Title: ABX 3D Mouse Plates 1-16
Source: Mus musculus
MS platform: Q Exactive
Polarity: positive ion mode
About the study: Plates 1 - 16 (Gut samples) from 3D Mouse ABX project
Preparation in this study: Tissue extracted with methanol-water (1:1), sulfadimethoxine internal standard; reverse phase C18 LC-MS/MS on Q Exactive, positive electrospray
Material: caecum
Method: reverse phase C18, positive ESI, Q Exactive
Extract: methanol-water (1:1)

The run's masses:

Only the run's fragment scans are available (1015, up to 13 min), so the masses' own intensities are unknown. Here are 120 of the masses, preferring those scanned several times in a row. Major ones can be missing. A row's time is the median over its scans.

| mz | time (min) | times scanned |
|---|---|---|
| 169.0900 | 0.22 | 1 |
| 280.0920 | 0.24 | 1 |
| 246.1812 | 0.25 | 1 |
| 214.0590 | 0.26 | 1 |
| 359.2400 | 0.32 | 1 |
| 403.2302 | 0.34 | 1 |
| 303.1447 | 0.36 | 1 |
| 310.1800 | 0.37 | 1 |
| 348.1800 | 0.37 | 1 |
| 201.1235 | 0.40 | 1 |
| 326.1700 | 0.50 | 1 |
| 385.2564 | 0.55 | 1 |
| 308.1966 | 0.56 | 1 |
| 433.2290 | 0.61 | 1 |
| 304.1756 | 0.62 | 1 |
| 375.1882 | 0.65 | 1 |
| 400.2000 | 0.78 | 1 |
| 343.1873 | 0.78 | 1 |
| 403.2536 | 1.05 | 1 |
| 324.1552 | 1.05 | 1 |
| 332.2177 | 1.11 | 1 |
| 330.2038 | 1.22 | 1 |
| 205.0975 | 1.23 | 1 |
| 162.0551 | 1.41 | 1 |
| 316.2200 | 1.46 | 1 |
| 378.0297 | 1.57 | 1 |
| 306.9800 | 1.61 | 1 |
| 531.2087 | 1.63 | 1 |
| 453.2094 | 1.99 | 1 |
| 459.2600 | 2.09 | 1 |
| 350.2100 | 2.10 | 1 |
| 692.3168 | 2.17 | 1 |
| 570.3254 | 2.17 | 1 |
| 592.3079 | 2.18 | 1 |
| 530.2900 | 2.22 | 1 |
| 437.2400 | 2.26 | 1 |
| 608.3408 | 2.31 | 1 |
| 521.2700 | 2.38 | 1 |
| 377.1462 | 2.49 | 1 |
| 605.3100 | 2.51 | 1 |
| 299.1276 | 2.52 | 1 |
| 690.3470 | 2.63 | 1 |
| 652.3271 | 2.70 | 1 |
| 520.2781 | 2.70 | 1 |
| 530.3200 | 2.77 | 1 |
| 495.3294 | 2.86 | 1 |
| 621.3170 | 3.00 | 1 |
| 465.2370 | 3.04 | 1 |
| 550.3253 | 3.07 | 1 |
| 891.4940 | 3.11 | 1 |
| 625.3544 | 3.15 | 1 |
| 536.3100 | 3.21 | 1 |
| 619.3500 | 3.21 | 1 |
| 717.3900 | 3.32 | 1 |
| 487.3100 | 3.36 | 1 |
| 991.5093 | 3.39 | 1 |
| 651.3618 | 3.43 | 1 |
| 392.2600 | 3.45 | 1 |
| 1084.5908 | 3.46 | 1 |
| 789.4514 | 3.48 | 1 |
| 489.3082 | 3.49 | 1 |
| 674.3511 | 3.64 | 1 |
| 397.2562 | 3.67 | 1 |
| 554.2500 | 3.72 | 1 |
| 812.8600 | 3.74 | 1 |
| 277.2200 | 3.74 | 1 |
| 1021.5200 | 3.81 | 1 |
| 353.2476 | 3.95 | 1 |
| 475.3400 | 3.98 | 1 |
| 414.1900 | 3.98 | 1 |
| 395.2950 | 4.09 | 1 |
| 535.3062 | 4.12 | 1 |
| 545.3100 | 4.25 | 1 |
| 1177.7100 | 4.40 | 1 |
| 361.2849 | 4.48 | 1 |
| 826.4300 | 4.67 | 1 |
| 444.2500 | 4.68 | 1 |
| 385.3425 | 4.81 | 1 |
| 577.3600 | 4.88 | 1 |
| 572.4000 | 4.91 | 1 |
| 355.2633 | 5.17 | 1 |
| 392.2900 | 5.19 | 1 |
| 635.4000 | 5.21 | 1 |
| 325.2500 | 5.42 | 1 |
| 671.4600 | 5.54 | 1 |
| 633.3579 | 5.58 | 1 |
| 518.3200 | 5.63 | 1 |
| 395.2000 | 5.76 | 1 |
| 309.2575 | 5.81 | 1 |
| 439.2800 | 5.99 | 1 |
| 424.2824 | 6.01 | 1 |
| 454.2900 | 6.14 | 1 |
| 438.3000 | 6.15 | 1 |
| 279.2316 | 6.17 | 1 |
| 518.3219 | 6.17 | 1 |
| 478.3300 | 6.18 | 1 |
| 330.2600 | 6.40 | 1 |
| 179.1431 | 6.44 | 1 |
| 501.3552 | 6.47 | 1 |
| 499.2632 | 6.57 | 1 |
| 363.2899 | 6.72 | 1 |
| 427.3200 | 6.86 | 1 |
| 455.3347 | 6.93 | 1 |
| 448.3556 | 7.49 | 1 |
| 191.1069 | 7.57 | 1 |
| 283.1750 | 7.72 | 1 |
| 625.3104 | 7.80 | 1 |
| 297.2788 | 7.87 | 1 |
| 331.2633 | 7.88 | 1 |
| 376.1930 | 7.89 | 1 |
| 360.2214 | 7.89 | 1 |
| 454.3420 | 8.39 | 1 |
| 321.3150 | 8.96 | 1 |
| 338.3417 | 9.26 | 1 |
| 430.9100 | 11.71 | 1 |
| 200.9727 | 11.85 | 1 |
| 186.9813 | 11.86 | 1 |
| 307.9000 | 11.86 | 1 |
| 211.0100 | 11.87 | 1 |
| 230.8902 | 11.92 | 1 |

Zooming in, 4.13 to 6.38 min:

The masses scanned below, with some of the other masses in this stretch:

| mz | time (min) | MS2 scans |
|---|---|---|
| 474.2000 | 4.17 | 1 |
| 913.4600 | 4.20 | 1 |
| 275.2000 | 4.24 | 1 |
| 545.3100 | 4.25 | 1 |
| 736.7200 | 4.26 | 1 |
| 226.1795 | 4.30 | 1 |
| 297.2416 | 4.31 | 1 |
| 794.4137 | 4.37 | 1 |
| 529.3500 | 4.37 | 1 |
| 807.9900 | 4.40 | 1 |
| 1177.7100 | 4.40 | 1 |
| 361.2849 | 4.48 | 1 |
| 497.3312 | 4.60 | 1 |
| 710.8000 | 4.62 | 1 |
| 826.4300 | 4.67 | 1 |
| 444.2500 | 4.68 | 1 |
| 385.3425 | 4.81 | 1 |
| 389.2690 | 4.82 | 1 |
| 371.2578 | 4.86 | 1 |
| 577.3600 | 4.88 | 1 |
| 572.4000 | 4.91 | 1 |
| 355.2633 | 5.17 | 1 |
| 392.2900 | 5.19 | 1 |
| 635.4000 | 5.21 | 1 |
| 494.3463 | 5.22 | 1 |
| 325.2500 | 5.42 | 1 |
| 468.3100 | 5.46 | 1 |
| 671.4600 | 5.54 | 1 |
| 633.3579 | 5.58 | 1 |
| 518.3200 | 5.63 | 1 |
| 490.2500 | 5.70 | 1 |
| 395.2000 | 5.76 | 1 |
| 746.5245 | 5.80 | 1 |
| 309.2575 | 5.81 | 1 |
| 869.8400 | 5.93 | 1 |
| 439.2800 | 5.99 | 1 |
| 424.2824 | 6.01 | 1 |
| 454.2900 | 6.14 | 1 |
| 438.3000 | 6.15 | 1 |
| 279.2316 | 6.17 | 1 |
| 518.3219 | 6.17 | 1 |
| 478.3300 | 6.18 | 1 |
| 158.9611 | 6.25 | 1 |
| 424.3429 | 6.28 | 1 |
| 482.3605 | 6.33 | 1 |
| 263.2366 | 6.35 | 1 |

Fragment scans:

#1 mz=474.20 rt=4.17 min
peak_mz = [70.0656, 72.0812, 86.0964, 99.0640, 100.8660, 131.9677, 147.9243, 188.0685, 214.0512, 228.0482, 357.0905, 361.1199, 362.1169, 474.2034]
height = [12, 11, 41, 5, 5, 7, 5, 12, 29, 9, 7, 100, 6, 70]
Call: By mass alone: 86.0964 C5H12N+, 72.0812 C4H10N+, 70.0656 C4H8N+. Possible markers: 86.0964 (leucine or isoleucine immonium). Formula: undetermined. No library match.

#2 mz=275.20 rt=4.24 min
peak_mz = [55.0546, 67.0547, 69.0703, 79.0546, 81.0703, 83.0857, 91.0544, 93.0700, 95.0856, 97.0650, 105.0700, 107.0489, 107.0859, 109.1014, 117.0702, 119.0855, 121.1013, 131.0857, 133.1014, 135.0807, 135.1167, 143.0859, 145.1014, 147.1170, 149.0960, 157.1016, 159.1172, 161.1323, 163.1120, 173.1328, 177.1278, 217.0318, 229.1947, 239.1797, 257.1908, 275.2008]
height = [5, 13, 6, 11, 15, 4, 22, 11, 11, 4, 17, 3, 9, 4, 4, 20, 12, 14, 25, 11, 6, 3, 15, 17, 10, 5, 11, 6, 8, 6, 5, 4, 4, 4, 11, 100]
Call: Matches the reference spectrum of FA 18:4;O: C18H28O3, ion [M+H-H2O]+. Compound class: fatty acid.
Assigned peaks: 275.2008: C18H27O2+ precursor | 257.1908: C18H25O+ | 229.1947: C17H25+ | 173.1328: C13H17+ | 163.1120: C11H15O+ | 161.1323: C12H17+ | 159.1172: C12H15+ | 157.1016: C12H13+ | 149.0960: C10H13O+ | 147.1170: C11H15+ | 145.1014: C11H13+ | 143.0859: C11H11+ | 135.1167: C10H15+ | 135.0807: C9H11O+ | 133.1014: C10H13+ | 131.0857: C10H11+ | 121.1013: C9H13+ | 119.0855: C9H11+ | 117.0702: C9H9+ | 109.1014: C8H13+ | 107.0859: C8H11+ | 107.0489: C7H7O+ | 105.0700: C8H9+ | 97.0650: C6H9O+ | 95.0856: C7H11+ | 93.0700: C7H9+ | 91.0544: C7H7+ | 83.0857: C6H11+ | 81.0703: C6H9+ | 79.0546: C6H7+ | 69.0703: C5H9+ | 67.0547: C5H7+ | 55.0546: C4H7+

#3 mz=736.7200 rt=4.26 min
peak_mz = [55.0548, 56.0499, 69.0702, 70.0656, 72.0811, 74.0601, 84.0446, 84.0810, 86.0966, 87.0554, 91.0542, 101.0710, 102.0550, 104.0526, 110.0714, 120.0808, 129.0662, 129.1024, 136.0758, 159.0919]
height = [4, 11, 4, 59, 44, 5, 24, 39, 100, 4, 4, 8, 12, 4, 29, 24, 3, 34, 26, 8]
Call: By mass alone: 159.0919 C10H11N2+, 136.0758 C8H10NO+, 120.0808 C8H10N+, 110.0714 C5H8N3+, 102.0550 C4H8NO2+, 101.0710 C4H9N2O+, 86.0966 C5H12N+, 84.0810 C5H10N+, 84.0446 C4H6NO+, 74.0601 C3H8NO+, 72.0811 C4H10N+, 70.0656 C4H8N+, 56.0499 C3H6N+. Possible markers: 136.0758 (tyrosine immonium), 120.0808 (phenylalanine immonium), 110.0714 (histidine immonium). Formula: undetermined. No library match.

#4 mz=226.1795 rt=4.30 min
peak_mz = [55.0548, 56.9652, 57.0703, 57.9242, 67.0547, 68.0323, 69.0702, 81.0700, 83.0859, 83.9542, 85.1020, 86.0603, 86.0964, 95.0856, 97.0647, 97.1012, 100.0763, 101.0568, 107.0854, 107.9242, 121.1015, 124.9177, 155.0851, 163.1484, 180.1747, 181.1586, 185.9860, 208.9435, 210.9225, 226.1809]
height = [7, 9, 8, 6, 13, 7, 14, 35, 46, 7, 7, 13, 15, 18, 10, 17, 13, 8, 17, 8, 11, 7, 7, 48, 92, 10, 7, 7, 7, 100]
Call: By mass alone: 163.1484 C12H19+, 121.1015 C9H13+, 107.0854 C8H11+, 100.0763 C5H10NO+, 97.1012 C7H13+, 95.0856 C7H11+, 86.0964 C5H12N+, 86.0603 C4H8NO+, 85.1020 C6H13+, 83.0859 C6H11+, 81.0700 C6H9+, 69.0702 C5H9+, 67.0547 C5H7+, 57.0703 C4H9+, 55.0548 C4H7+. Possible markers: 86.0964 (leucine or isoleucine immonium). Formula: undetermined. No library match.

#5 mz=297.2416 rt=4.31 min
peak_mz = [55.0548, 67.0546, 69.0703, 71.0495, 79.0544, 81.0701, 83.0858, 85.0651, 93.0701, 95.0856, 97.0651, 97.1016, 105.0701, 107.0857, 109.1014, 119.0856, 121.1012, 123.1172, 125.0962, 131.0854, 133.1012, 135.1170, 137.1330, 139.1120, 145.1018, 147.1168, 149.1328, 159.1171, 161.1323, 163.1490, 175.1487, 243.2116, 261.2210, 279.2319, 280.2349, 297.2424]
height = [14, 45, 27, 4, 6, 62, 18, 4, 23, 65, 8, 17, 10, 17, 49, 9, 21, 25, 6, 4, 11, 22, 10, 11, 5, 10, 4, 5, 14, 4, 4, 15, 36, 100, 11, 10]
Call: [M+H]+ of FA 18:2;O, C18H32O3; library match, given at the level the spectrum supports. The places of the oxygens and of any double bond are not determined. Belongs to fatty acid.
Assigned peaks: 297.2424: C18H33O3+ precursor | 279.2319: C18H31O2+ | 261.2210: C18H29O+ | 243.2116: C18H27+ | 163.1490: C12H19+ | 161.1323: C12H17+ | 159.1171: C12H15+ | 149.1328: C11H17+ | 147.1168: C11H15+ | 145.1018: C11H13+ | 139.1120: C9H15O+ | 137.1330: C10H17+ | 135.1170: C10H15+ | 133.1012: C10H13+ | 131.0854: C10H11+ | 125.0962: C8H13O+ | 123.1172: C9H15+ | 121.1012: C9H13+ | 119.0856: C9H11+ | 109.1014: C8H13+ | 107.0857: C8H11+ | 105.0701: C8H9+ | 97.1016: C7H13+ | 97.0651: C6H9O+ | 95.0856: C7H11+ | 93.0701: C7H9+ | 85.0651: C5H9O+ | 83.0858: C6H11+ | 81.0701: C6H9+ | 79.0544: C6H7+ | 71.0495: C4H7O+ | 69.0703: C5H9+ | 67.0546: C5H7+ | 55.0548: C4H7+

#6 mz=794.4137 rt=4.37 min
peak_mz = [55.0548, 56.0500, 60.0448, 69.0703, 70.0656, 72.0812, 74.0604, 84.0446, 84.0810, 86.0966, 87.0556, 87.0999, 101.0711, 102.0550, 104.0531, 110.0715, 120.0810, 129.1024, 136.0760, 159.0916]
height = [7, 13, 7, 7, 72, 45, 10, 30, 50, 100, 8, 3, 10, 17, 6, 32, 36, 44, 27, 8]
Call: By mass alone: 159.0916 C10H11N2+, 136.0760 C8H10NO+, 120.0810 C8H10N+, 110.0715 C5H8N3+, 102.0550 C4H8NO2+, 101.0711 C4H9N2O+, 87.0556 C3H7N2O+, 86.0966 C5H12N+, 84.0810 C5H10N+, 84.0446 C4H6NO+, 74.0604 C3H8NO+, 72.0812 C4H10N+, 70.0656 C4H8N+, 69.0703 C5H9+, 60.0448 C2H6NO+, 56.0500 C3H6N+, 55.0548 C4H7+. Possible markers: 136.0760 (tyrosine immonium), 120.0810 (phenylalanine immonium), 110.0715 (histidine immonium). Formula: undetermined. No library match.

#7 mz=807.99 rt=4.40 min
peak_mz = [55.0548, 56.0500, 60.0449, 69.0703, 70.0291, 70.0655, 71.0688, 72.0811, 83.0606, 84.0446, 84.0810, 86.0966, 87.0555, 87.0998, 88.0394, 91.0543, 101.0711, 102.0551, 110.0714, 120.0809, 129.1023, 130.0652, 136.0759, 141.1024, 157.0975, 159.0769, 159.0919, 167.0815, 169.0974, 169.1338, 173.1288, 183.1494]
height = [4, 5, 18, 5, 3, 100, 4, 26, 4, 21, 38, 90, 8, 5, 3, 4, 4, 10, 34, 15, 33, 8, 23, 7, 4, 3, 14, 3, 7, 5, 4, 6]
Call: By mass alone: 169.0974 C8H13N2O2+, 159.0919 C10H11N2+, 141.1024 C7H13N2O+, 136.0759 C8H10NO+, 130.0652 C9H8N+, 120.0809 C8H10N+, 110.0714 C5H8N3+, 102.0551 C4H8NO2+, 87.0555 C3H7N2O+, 86.0966 C5H12N+, 84.0810 C5H10N+, 84.0446 C4H6NO+, 72.0811 C4H10N+, 70.0655 C4H8N+, 60.0449 C2H6NO+, 56.0500 C3H6N+. Possible markers: 136.0759 (tyrosine immonium), 120.0809 (phenylalanine immonium), 110.0714 (histidine immonium). Formula: undetermined. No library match.

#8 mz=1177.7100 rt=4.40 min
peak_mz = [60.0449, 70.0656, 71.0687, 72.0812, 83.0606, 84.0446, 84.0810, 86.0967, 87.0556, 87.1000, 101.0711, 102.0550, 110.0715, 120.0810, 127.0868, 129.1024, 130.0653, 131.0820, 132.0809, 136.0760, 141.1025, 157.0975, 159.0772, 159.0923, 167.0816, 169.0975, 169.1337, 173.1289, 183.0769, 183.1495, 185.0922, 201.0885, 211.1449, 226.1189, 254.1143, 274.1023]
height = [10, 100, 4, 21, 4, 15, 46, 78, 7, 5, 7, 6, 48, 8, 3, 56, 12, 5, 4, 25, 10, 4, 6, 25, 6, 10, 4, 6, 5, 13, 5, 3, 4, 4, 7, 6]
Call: By mass alone: 173.1289 C8H17N2O2+, 169.0975 C8H13N2O2+, 167.0816 C8H11N2O2+, 159.0923 C10H11N2+, 159.0772 C6H11N2O3+, 141.1025 C7H13N2O+, 136.0760 C8H10NO+, 130.0653 C9H8N+, 120.0810 C8H10N+, 110.0715 C5H8N3+, 102.0550 C4H8NO2+, 101.0711 C4H9N2O+, 87.0556 C3H7N2O+, 86.0967 C5H12N+, 84.0810 C5H10N+, 84.0446 C4H6NO+, 72.0812 C4H10N+, 70.0656 C4H8N+, 60.0449 C2H6NO+. Possible markers: 159.0923 (tryptophan immonium), 136.0760 (tyrosine immonium), 110.0715 (histidine immonium). Formula: undetermined. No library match.

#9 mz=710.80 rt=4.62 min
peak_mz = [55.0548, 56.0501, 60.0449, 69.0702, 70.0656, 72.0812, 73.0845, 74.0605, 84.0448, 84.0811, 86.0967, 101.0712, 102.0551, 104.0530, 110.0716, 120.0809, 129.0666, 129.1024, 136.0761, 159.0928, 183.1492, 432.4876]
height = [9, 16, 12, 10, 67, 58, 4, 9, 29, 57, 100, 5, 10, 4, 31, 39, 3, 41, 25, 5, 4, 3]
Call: By mass alone: 136.0761 C8H10NO+, 120.0809 C8H10N+, 110.0716 C5H8N3+, 102.0551 C4H8NO2+, 101.0712 C4H9N2O+, 86.0967 C5H12N+, 84.0811 C5H10N+, 84.0448 C4H6NO+, 74.0605 C3H8NO+, 72.0812 C4H10N+, 70.0656 C4H8N+, 69.0702 C5H9+, 60.0449 C2H6NO+, 56.0501 C3H6N+, 55.0548 C4H7+. Possible markers: 136.0761 (tyrosine immonium), 120.0809 (phenylalanine immonium), 110.0716 (histidine immonium). Formula: undetermined. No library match.

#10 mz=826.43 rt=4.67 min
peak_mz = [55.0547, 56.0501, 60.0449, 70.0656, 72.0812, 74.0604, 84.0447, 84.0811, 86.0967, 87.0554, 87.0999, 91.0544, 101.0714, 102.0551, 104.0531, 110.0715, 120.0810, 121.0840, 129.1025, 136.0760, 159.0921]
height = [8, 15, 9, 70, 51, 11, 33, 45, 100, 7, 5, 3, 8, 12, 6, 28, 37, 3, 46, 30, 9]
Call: By mass alone: 159.0921 C10H11N2+, 136.0760 C8H10NO+, 120.0810 C8H10N+, 110.0715 C5H8N3+, 102.0551 C4H8NO2+, 101.0714 C4H9N2O+, 87.0554 C3H7N2O+, 86.0967 C5H12N+, 84.0811 C5H10N+, 84.0447 C4H6NO+, 74.0604 C3H8NO+, 72.0812 C4H10N+, 70.0656 C4H8N+, 60.0449 C2H6NO+, 56.0501 C3H6N+, 55.0547 C4H7+. Possible markers: 136.0760 (tyrosine immonium), 120.0810 (phenylalanine immonium), 110.0715 (histidine immonium). Formula: undetermined. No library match.

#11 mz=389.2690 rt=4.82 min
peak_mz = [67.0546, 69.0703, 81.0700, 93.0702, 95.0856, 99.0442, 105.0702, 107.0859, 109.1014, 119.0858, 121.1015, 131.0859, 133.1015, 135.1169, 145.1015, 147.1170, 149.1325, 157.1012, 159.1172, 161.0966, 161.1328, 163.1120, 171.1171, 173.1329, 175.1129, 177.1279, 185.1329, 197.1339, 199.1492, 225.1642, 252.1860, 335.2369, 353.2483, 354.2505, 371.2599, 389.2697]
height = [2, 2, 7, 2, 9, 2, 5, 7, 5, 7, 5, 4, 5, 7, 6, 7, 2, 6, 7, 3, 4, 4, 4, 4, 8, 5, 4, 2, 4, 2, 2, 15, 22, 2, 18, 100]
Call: Level 3: C24H36O4 | [M+H]+ | CC(CCC(=O)O)C1CCC2C3CC(=O)C4CC(=O)CCC4(C)C3CCC12C or isomer Alternative with the same formula: CC(CCC(=O)O)C1CCC2C3C(=O)CC4CC(=O)CCC4(C)C3CCC12C.
Assigned peaks: 389.2697: C24H37O4+ precursor | 371.2599: C24H35O3+ | 353.2483: C24H33O2+ | 335.2369: C24H31O+ | 225.1642: C17H21+ | 199.1492: C15H19+ | 185.1329: C14H17+ | 177.1279: C12H17O+ | 175.1129: C12H15O+ | 173.1329: C13H17+ | 171.1171: C13H15+ | 163.1120: C11H15O+ | 161.1328: C12H17+ | 161.0966: C11H13O+ | 159.1172: C12H15+ | 157.1012: C12H13+ | 149.1325: C11H17+ | 147.1170: C11H15+ | 145.1015: C11H13+ | 135.1169: C10H15+ | 133.1015: C10H13+ | 131.0859: C10H11+ | 121.1015: C9H13+ | 119.0858: C9H11+ | 107.0859: C8H11+ | 105.0702: C8H9+ | 95.0856: C7H11+

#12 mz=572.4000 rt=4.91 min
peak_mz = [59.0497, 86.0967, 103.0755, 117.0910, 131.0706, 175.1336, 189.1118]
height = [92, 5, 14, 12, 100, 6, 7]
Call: By mass alone: 131.0706 C6H11O3+, 117.0910 C6H13O2+, 103.0755 C5H11O2+, 86.0967 C5H12N+, 59.0497 C3H7O+. Formula: undetermined. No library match.

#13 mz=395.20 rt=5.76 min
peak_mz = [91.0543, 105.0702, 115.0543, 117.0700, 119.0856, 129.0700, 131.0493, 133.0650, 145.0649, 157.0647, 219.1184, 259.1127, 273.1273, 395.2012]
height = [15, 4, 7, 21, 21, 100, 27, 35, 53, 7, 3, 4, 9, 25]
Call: By mass alone: 129.0700 C10H9+, 119.0856 C9H11+, 117.0700 C9H9+, 115.0543 C9H7+, 91.0543 C7H7+. Possible markers: 91.0543 (benzyl or tropylium). Formula: undetermined. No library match.

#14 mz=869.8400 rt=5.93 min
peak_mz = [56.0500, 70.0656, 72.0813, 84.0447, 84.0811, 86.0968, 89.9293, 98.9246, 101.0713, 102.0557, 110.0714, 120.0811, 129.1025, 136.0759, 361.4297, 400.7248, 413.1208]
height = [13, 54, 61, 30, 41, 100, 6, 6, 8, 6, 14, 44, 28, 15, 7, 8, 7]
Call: By mass alone: 136.0759 C8H10NO+, 120.0811 C8H10N+, 110.0714 C5H8N3+, 102.0557 C4H8NO2+, 101.0713 C4H9N2O+, 86.0968 C5H12N+, 84.0811 C5H10N+, 84.0447 C4H6NO+, 72.0813 C4H10N+, 70.0656 C4H8N+, 56.0500 C3H6N+. Possible markers: 136.0759 (tyrosine immonium), 120.0811 (phenylalanine immonium), 86.0968 (leucine or isoleucine immonium). Formula: undetermined. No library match.

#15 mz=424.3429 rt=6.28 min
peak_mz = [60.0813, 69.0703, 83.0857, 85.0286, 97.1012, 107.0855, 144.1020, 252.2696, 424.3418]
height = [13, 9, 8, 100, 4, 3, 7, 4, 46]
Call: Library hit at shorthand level: CAR 18:2 | C25H45NO4 | [M+H]+. Belongs to acylcarnitine.
Assigned peaks: 424.3418: C25H46NO4+ precursor | 144.1020: C7H14NO2+ | 107.0855: C8H11+ | 97.1012: C7H13+ | 85.0286: C4H5O2+ | 83.0857: C6H11+ | 69.0703: C5H9+ | 60.0813: C3H10N+

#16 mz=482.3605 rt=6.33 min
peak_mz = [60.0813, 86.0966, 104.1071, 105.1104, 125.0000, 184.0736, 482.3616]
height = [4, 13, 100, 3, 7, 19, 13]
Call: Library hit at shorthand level: LPC O-16:0 | C24H52NO6P | [M+H]+. Branching and the place of the chain on the backbone are not determined. Class: ether lysophosphatidylcholine.
Assigned peaks: 482.3616: C24H53NO6P+ precursor | 184.0736: C5H15NO4P+ | 125.0000: C2H6O4P+ | 104.1071: C5H14NO+ | 86.0966: C5H12N+ | 60.0813: C3H10N+

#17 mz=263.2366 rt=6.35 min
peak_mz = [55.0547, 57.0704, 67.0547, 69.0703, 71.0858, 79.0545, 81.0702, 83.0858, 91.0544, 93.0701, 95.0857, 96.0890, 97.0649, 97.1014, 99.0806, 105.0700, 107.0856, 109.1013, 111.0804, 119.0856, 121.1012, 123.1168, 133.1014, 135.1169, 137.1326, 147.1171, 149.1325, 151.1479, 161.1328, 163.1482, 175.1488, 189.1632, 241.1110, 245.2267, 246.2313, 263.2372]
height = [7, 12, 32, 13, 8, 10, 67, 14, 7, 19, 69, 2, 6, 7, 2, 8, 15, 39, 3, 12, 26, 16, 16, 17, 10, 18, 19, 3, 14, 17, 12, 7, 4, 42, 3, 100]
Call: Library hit: 2,4,6-Tri-tert-butylphenol; C18H30O; [M+H]+; CC(C)(C)c1cc(C(C)(C)C)c(O)c(C(C)(C)C)c1. Compound class: Benzenoids / Benzene and substituted derivatives.
Assigned peaks: 263.2372: C18H31O+ precursor | 245.2267: C18H29+ | 189.1632: C14H21+ | 175.1488: C13H19+ | 163.1482: C12H19+ | 161.1328: C12H17+ | 149.1325: C11H17+ | 147.1171: C11H15+ | 135.1169: C10H15+ | 133.1014: C10H13+ | 123.1168: C9H15+ | 121.1012: C9H13+ | 119.0856: C9H11+ | 109.1013: C8H13+ | 107.0856: C8H11+ | 105.0700: C8H9+ | 95.0857: C7H11+ | 93.0701: C7H9+ | 91.0544: C7H7+ | 83.0858: C6H11+ | 81.0702: C6H9+ | 79.0545: C6H7+ | 69.0703: C5H9+ | 67.0547: C5H7+ | 57.0704: C4H9+ | 55.0547: C4H7+

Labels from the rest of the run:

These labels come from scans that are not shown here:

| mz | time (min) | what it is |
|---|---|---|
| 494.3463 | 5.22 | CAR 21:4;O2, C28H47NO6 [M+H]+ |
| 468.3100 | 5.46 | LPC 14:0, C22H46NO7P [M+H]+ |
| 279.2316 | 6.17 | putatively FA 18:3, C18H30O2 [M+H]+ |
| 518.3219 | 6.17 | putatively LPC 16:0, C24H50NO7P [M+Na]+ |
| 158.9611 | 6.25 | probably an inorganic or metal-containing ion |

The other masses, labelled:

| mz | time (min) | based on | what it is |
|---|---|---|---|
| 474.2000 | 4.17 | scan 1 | not assigned |
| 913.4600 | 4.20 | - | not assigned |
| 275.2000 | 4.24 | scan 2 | putatively FA 18:4;O, C18H28O3 [M+H-H2O]+ |
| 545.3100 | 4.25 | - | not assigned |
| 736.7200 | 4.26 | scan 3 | not assigned |
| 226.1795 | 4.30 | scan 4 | not assigned |
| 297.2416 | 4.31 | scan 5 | putatively FA 18:2;O, C18H32O3 [M+H]+ |
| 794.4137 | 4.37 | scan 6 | not assigned |
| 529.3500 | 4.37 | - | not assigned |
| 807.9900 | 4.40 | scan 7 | not assigned |
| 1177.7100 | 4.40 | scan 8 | not assigned |
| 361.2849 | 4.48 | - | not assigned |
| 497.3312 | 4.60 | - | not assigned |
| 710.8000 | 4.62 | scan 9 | not assigned |
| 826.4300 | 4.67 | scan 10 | not assigned |
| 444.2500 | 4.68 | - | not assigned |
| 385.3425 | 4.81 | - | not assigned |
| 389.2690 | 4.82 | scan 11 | tentatively CC(CCC(=O)O)C1CCC2C3CC(=O)C4CC(=O)CCC4(C)C3CCC12C or an isomer, C24H36O4 [M+H]+ |
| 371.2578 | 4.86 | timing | probably [M+H-H2O]+ of the molecule that gives 389.2690 (C24H36O4) |
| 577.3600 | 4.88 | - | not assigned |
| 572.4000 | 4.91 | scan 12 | not assigned |
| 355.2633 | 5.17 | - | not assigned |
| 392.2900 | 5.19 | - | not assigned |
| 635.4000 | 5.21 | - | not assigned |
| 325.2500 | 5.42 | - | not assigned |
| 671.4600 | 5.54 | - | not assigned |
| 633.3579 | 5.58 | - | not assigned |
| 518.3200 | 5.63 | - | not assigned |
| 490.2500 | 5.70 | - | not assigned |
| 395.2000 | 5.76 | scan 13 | not assigned |
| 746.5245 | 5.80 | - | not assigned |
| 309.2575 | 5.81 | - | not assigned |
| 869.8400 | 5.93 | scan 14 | not assigned |
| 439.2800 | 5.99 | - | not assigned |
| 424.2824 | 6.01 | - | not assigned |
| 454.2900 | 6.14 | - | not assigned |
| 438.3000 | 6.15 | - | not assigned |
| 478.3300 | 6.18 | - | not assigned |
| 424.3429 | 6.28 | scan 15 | putatively CAR 18:2, C25H45NO4 [M+H]+ |
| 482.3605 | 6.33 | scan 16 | putatively LPC O-16:0, C24H52NO6P [M+H]+ |
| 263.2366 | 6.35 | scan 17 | putatively 2,4,6-Tri-tert-butylphenol, C18H30O [M+H]+, usually a lab contaminant |

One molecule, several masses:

- At 4.82 min, 2 masses probably come from one molecule, tentatively CC(CCC(=O)O)C1CCC2C3CC(=O)C4CC(=O)CCC4(C)C3CCC12C or an isomer (C24H36O4): 389.2690 [M+H]+ and 371.2578 [M+H-H2O]+.